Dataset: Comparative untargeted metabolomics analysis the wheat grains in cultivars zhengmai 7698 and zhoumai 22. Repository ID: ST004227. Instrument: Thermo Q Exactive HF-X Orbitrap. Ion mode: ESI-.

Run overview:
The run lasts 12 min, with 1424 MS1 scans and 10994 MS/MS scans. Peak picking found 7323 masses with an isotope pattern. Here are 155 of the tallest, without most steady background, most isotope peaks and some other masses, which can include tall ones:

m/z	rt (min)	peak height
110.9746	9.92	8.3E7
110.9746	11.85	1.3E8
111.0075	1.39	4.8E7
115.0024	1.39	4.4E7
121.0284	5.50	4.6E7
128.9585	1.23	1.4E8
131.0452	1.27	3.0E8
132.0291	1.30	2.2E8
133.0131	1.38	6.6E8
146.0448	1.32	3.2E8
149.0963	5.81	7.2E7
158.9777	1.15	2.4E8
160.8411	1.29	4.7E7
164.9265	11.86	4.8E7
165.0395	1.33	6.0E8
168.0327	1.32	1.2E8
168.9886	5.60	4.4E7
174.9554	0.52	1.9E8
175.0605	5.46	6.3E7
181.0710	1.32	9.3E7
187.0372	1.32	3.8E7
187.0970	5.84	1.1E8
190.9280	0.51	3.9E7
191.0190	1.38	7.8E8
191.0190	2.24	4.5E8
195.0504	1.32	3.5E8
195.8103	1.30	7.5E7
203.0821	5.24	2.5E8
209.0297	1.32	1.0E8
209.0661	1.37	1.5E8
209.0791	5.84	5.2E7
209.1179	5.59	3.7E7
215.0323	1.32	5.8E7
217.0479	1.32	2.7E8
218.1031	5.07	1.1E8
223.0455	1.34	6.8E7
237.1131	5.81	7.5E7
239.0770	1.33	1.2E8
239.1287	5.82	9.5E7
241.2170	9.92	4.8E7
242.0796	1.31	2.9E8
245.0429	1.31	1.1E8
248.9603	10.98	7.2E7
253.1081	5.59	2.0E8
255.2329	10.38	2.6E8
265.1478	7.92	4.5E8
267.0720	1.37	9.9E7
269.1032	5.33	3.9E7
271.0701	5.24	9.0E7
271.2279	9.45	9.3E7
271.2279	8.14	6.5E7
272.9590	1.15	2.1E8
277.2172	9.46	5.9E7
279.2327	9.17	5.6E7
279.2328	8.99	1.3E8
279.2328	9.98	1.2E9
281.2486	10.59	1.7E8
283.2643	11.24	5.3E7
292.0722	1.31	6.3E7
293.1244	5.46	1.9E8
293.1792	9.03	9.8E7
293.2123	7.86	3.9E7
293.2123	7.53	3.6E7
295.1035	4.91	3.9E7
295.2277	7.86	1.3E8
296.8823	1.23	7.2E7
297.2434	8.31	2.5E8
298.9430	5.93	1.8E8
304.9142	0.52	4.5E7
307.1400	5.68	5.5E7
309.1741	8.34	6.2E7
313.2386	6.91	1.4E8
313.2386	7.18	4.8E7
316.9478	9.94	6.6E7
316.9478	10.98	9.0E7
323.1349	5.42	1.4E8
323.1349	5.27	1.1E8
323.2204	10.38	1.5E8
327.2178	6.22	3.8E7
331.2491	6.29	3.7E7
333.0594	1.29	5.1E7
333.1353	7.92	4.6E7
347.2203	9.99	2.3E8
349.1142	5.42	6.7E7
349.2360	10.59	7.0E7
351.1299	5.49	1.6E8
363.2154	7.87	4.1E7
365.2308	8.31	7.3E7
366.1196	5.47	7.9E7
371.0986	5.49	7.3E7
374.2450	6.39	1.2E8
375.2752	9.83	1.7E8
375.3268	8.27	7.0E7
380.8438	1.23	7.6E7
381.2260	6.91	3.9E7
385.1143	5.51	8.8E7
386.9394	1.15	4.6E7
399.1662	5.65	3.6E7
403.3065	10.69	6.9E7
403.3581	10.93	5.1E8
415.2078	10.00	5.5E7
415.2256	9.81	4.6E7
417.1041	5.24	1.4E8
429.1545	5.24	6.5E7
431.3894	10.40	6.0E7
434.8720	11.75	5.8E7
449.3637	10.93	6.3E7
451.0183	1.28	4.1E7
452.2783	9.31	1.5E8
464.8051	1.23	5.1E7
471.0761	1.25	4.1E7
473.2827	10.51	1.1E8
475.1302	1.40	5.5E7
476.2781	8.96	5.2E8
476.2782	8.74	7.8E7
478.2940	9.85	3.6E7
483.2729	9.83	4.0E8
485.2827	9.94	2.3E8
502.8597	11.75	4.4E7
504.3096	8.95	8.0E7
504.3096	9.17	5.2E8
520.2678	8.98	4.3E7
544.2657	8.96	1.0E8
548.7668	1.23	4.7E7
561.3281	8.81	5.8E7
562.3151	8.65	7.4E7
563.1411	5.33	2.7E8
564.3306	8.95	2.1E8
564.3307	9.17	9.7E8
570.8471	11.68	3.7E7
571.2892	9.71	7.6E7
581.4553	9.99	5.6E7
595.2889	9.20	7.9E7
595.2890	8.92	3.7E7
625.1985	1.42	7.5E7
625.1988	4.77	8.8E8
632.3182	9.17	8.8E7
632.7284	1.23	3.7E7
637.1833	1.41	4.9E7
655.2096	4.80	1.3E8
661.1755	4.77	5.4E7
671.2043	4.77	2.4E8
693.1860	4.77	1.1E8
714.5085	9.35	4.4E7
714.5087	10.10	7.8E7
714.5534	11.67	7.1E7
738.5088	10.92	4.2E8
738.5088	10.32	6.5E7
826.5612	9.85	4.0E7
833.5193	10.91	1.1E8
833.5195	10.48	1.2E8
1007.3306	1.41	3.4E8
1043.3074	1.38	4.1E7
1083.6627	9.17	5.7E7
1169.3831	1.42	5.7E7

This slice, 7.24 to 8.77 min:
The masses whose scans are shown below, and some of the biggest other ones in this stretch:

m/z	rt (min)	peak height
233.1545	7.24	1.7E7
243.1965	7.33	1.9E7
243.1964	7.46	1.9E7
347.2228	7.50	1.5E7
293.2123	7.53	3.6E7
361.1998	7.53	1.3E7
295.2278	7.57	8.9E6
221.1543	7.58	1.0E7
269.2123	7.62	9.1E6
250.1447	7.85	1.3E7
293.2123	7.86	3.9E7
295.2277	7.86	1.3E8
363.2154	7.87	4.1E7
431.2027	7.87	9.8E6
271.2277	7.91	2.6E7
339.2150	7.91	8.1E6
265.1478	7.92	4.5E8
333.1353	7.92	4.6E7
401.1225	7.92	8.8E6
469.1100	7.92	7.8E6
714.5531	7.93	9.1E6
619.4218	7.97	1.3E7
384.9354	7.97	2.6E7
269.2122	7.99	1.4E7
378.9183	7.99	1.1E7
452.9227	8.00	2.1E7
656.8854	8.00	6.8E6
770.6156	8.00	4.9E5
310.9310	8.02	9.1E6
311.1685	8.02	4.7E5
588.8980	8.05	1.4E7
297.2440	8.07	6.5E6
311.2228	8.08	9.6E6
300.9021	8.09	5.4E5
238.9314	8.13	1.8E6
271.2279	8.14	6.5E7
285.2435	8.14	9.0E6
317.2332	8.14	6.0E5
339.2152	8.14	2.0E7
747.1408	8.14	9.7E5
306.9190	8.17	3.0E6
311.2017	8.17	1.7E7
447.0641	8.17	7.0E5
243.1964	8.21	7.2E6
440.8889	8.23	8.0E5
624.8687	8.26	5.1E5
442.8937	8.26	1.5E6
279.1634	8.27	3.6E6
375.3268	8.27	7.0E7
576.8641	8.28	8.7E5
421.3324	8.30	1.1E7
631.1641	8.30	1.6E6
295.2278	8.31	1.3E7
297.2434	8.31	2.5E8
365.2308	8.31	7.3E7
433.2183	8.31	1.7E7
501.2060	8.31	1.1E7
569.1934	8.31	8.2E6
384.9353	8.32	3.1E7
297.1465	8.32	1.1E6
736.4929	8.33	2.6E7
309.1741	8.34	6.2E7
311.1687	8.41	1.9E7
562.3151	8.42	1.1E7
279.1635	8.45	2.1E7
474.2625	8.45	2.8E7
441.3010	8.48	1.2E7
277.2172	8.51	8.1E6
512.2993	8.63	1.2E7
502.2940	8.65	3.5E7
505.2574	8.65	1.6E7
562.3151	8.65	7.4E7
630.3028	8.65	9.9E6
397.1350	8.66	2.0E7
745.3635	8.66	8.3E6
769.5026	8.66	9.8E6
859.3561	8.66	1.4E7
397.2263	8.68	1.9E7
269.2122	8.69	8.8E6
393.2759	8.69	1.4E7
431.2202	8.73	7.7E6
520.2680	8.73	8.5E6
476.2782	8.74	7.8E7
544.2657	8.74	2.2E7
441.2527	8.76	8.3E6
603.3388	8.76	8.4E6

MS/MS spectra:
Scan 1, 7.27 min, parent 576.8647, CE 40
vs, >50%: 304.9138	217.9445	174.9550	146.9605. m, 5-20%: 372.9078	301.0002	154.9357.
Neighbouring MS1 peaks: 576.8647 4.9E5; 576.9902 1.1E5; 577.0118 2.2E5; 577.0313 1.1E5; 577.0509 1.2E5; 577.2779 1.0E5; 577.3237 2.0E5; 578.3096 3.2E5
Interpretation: Likely inorganic or metal-containing ion. The spectrum may be mixed.

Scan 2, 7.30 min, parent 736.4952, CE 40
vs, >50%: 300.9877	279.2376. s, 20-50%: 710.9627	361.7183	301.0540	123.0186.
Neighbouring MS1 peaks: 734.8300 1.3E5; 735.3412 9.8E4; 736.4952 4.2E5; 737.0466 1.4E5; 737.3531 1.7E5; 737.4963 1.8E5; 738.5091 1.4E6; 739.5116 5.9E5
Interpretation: Ion formula C41H71NO8P-; adduct and structure open. This scan alone may not settle the call.

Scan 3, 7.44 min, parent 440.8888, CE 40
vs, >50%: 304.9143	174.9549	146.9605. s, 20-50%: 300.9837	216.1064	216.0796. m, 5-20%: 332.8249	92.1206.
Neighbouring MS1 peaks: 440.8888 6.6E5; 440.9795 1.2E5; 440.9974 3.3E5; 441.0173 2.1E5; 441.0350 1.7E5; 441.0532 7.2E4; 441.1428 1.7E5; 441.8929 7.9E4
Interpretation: Ranked ion formulas (unconfirmed): C12H8BrCl2N2O7-, score 0.15. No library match. The spectrum may be mixed.

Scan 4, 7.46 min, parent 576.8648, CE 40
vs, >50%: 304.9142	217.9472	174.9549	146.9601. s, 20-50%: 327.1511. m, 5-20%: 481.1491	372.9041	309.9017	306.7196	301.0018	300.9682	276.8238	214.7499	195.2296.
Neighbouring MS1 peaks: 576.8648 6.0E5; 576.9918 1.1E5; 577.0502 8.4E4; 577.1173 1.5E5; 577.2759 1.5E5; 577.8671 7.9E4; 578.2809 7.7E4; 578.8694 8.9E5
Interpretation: Likely inorganic or metal-containing ion.

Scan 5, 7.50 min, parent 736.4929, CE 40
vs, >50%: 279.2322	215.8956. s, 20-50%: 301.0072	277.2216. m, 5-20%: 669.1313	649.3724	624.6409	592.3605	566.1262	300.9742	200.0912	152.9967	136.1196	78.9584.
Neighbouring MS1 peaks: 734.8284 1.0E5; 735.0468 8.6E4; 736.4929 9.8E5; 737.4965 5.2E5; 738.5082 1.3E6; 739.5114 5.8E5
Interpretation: Ion formula probably C41H71NO8P-. Much of the strong signal is not assigned to this ion.

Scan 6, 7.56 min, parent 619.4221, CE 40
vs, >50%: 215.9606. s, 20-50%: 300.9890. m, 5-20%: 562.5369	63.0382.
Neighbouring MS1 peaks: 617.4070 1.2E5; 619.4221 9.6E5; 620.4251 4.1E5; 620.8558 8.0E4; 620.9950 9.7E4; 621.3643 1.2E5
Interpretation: Ion formula probably C36H59O8-. This scan alone may not settle the call. Much of the strong signal is not assigned to this ion.

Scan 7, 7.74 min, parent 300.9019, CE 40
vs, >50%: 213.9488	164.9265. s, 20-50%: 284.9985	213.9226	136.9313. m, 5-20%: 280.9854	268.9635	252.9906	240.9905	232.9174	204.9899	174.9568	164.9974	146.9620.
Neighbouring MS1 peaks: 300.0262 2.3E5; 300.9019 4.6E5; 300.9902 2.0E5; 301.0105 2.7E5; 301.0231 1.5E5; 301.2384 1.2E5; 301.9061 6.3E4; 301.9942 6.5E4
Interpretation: Likely inorganic or metal-containing ion. The spectrum may be mixed.

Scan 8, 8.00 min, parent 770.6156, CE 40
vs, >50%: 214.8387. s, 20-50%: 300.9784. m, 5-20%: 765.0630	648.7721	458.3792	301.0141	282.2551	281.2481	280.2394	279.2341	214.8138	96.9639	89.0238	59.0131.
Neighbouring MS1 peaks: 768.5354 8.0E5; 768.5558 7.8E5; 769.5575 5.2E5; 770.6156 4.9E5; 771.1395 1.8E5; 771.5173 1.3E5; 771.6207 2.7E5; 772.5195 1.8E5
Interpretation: Ion formula probably C44H84NO9-. This scan alone may not settle the call. Much of the strong signal is not assigned to this ion.

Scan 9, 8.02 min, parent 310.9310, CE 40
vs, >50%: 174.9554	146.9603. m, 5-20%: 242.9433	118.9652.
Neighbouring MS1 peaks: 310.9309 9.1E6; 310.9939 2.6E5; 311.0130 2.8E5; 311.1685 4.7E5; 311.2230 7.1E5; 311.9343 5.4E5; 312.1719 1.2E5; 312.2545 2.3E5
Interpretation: Likely inorganic or metal-containing ion.

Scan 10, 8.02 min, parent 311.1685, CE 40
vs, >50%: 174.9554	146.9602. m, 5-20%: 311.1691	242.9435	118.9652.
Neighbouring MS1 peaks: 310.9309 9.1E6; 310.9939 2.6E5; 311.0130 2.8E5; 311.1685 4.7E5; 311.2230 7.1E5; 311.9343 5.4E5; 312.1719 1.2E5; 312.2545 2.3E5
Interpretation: Ion formula probably C17H27O3S-. The call may need more than this one scan. Much of the strong signal is not assigned to this ion. The spectrum may be mixed.

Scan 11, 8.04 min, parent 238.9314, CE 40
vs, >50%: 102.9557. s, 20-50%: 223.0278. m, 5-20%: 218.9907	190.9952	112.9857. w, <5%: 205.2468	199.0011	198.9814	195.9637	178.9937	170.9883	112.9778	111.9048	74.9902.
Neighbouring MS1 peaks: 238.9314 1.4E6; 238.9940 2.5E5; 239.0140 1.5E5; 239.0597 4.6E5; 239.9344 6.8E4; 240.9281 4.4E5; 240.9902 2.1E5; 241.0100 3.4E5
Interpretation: Probably not a sample metabolite as such: salt cluster ion, C3H3O6ClNa3-.

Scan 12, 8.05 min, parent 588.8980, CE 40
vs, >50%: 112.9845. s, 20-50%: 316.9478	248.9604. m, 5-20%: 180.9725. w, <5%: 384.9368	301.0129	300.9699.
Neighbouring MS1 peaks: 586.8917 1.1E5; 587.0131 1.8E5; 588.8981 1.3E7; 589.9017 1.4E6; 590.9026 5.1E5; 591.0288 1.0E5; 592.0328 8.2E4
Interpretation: Likely inorganic or metal-containing ion.

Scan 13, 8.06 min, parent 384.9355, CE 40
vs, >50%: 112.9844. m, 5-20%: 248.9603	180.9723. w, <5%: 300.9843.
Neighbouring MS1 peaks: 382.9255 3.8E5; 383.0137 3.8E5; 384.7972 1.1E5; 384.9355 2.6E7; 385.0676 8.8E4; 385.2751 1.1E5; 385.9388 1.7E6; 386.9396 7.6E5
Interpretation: Probably not a sample metabolite as such: salt cluster ion, C6O6F9Na2-.

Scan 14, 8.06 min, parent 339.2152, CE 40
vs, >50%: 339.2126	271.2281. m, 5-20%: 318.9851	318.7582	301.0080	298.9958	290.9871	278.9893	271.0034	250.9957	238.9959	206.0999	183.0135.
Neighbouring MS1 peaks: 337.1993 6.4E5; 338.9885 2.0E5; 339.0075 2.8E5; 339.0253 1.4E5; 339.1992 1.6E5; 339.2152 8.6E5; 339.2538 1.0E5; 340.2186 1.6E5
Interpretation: Ion formula C17H32NaO5-; adduct and structure open. Another ion of the same compound would help confirm this. The spectrum may be mixed.

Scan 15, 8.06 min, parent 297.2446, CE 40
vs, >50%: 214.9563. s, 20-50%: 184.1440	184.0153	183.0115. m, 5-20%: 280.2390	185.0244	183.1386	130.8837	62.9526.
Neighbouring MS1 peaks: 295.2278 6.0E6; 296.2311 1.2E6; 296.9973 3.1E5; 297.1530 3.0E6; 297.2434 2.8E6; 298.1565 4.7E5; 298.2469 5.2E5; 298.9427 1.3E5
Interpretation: Ion formula probably C18H33O3-. This scan alone may not settle the call. Much of the strong signal is not assigned to this ion. The spectrum may be mixed.

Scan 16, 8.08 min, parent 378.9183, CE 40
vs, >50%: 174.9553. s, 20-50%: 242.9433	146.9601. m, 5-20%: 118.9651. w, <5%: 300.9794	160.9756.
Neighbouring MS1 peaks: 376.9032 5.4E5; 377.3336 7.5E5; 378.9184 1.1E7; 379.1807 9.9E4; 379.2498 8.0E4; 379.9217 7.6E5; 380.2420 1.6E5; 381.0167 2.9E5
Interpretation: Likely inorganic or metal-containing ion.

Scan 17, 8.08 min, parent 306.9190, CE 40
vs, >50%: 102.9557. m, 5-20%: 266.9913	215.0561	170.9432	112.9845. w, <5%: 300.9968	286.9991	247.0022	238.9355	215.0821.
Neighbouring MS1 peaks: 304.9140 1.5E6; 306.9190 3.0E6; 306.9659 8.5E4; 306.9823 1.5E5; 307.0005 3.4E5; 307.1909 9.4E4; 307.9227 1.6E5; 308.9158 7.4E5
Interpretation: Likely inorganic or metal-containing ion.

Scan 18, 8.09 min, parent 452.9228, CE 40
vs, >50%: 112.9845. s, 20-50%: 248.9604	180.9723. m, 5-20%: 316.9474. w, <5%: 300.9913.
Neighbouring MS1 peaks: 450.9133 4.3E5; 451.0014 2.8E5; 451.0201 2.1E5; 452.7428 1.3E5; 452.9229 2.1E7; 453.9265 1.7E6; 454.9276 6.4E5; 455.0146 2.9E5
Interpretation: Likely inorganic or metal-containing ion.

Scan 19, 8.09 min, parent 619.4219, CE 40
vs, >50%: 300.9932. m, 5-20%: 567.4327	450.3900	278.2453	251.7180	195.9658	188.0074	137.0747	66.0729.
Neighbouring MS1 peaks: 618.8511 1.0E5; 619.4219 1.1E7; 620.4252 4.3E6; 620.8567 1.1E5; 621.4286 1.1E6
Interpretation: Ion formula probably C36H59O8-. This scan alone may not settle the call. Much of the strong signal is not assigned to this ion.

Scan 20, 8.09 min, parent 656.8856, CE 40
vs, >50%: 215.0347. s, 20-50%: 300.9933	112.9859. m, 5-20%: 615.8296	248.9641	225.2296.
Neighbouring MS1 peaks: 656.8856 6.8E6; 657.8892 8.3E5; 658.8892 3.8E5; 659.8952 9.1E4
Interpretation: Likely inorganic or metal-containing ion. This scan alone may not settle the call.

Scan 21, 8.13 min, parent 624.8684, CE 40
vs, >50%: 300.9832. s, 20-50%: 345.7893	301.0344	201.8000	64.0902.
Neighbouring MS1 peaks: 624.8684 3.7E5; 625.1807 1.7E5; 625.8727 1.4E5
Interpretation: Likely inorganic or metal-containing ion.

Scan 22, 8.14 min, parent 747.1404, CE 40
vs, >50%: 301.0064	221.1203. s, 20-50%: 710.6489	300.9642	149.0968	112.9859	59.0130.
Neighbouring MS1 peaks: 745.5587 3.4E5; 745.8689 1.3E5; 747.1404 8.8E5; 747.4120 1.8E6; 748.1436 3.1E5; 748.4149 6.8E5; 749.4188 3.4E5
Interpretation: No confident formula. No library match. The spectrum may be mixed.

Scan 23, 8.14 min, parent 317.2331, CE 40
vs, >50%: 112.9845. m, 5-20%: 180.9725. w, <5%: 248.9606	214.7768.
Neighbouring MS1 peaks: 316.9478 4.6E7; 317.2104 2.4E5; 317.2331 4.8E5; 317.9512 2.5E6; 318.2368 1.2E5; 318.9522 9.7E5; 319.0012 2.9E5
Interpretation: Ion formula C17H33O5-; adduct and structure open. Another ion of the same compound would help confirm this. Much of the strong signal is not assigned to this ion. The spectrum may be mixed.

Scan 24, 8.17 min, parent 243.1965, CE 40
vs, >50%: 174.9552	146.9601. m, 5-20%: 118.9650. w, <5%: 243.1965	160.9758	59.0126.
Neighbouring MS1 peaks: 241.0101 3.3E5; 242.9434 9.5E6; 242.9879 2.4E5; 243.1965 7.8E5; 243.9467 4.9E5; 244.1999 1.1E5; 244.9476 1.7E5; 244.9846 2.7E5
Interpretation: Likely inorganic or metal-containing ion. The spectrum may be mixed.

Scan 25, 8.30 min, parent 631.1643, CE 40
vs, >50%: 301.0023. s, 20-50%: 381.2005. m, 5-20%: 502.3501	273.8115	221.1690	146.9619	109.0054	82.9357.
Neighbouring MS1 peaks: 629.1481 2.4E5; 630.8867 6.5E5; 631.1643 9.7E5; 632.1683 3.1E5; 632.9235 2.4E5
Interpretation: Ranked ion formulas (unconfirmed): C33H26F3N4O4S-, score 0.16. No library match.

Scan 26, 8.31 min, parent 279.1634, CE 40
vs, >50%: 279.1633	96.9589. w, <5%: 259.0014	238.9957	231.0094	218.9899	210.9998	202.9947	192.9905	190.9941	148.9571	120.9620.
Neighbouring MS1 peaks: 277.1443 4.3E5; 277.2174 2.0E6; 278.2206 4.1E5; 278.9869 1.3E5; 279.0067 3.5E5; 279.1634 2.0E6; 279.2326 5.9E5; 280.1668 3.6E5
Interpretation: Ranked ion formulas (unconfirmed): C13H27O4S-, score 0.34. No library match.

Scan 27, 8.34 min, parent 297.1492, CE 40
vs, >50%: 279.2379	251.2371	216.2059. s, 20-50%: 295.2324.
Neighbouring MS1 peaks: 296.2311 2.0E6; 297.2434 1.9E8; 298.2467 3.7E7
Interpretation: Ion formula probably C14H26NaO3S-. Another ion of the same compound would help confirm this. The spectrum may be mixed.

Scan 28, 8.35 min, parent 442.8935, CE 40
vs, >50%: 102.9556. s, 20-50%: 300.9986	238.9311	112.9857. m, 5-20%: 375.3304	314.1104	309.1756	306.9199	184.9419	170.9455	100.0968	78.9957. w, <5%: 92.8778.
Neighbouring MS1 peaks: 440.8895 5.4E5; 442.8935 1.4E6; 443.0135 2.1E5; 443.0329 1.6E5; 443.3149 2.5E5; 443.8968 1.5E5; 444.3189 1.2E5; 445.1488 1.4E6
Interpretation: Likely inorganic or metal-containing ion.

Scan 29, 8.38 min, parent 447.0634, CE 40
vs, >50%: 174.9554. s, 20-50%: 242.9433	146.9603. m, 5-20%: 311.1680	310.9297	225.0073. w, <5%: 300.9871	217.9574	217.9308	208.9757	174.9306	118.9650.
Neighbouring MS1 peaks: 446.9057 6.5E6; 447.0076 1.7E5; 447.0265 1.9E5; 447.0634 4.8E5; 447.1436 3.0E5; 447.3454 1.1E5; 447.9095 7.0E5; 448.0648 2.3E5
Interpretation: Likely inorganic or metal-containing ion. The spectrum may be mixed.

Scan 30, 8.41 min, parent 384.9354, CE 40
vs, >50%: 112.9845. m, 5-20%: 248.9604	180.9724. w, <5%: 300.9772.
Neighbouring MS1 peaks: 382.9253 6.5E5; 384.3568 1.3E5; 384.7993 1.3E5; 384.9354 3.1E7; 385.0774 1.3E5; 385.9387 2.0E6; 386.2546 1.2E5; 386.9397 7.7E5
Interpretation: Probably not a sample metabolite as such: salt cluster ion, C6O6F9Na2-.

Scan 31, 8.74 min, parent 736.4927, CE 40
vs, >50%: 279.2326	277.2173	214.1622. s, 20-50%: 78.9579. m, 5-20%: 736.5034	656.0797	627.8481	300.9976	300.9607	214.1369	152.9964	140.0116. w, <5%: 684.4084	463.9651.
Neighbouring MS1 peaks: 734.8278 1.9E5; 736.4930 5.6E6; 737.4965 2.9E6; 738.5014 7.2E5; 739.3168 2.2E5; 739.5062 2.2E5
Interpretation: [M-H]- of PE 18:2_18:3, C41H72NO8P (rule-based lipid annotation). Chain lengths come from the fragments; sn-positions and double-bond positions are open.
Peak assignments:
- 78.9579: O3P-
- 140.0116: C2H7NO4P-

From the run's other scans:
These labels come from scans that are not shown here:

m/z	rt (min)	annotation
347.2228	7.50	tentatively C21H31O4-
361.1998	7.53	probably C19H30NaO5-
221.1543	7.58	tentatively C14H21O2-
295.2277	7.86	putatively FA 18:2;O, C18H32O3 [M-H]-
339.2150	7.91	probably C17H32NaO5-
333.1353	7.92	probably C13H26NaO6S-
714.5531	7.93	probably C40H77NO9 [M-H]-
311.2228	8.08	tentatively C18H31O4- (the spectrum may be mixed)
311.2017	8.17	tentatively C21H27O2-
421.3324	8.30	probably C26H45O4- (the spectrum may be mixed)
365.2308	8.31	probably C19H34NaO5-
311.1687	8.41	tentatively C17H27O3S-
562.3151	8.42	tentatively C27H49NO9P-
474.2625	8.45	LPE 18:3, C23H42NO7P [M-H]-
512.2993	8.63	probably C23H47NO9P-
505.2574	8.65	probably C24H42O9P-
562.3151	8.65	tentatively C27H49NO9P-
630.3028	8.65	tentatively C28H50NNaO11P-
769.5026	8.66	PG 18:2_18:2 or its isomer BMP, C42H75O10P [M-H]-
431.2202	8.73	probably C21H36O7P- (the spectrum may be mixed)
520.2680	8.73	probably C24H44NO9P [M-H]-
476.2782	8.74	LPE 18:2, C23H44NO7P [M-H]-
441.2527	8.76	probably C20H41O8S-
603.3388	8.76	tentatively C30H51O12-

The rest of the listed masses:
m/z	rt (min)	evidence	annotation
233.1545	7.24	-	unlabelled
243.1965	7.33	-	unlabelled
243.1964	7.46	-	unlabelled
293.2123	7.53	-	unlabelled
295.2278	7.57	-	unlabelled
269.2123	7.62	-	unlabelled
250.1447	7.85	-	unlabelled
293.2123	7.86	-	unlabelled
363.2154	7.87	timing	probably [M-H+HCOONa]- of the molecule that gives 295.2277 (putatively FA 18:2;O)
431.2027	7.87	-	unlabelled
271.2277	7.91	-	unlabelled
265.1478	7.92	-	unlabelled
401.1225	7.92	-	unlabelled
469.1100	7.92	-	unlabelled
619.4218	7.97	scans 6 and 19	tentatively C36H59O8- (the spectrum may be mixed)
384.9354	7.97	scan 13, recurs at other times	probably a salt cluster ion (perhaps background, or a peak's tail)
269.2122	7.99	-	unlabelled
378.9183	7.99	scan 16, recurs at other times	probably an inorganic or metal-containing ion (perhaps background, or a peak's tail)
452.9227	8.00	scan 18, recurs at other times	probably an inorganic or metal-containing ion (perhaps background, or a peak's tail)
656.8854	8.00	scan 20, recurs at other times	probably an inorganic or metal-containing ion (perhaps background, or a peak's tail)
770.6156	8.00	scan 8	tentatively C44H84NO9- (the spectrum may be mixed)
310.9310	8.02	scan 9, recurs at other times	probably an inorganic or metal-containing ion (perhaps background, or a peak's tail)
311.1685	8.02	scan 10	tentatively C17H27O3S- (the spectrum may be mixed)
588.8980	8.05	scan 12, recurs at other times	probably an inorganic or metal-containing ion (perhaps background, or a peak's tail)
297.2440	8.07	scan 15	tentatively C18H33O3- (the spectrum may be mixed)
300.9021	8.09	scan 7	probably an inorganic or metal-containing ion
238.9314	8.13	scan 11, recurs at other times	probably a salt cluster ion (perhaps background, or a peak's tail)
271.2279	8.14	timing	probably [M-H]- of the molecule that gives 317.2332 (C16H32O3)
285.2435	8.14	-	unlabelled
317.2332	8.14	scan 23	probably C17H33O5- (the spectrum may be mixed), which with 271.2279 and 339.2152 fits [M+HCOO]- of C16H32O3
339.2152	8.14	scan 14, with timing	probably [M-H+HCOONa]- of the molecule that gives 317.2332 (C16H32O3)
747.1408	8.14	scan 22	unlabelled
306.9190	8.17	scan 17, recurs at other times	probably an inorganic or metal-containing ion (perhaps background, or a peak's tail)
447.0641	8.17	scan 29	probably an inorganic or metal-containing ion
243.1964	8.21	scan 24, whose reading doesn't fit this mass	unlabelled
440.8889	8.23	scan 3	unlabelled
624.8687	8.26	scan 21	probably an inorganic or metal-containing ion
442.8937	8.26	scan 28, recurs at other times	probably an inorganic or metal-containing ion (perhaps background, or a peak's tail)
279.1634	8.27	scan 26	unlabelled
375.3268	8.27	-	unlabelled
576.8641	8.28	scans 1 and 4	probably an inorganic or metal-containing ion
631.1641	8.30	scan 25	unlabelled
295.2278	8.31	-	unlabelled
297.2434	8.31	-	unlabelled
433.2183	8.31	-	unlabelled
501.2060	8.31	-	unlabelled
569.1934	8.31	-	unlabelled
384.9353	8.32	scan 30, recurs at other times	probably a salt cluster ion (perhaps background, or a peak's tail)
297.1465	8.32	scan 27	tentatively C14H26NaO3S- (the spectrum may be mixed)
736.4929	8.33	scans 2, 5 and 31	PE 18:2_18:3, C41H72NO8P [M-H]-
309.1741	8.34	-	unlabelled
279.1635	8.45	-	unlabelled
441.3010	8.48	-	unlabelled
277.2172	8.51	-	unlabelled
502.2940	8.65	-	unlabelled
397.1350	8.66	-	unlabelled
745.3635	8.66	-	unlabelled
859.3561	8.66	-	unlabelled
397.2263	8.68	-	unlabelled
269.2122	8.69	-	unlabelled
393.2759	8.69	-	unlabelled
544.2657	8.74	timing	probably [M-H+HCOONa]- of the molecule that gives 476.2782 (LPE 18:2)

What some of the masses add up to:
- At 7.86 min, 2 masses probably come from one molecule, putatively FA 18:2;O (C18H32O3): 295.2277 [M-H]- and 363.2154 [M-H+HCOONa]-.
- At 8.14 min, 3 masses probably come from one molecule, C16H32O3: 317.2332 [M+HCOO]-, 271.2279 [M-H]- and 339.2152 [M-H+HCOONa]-.
- At 8.74 min, 2 masses probably come from one molecule, LPE 18:2 (C23H44NO7P): 476.2782 [M-H]- and 544.2657 [M-H+HCOONa]-.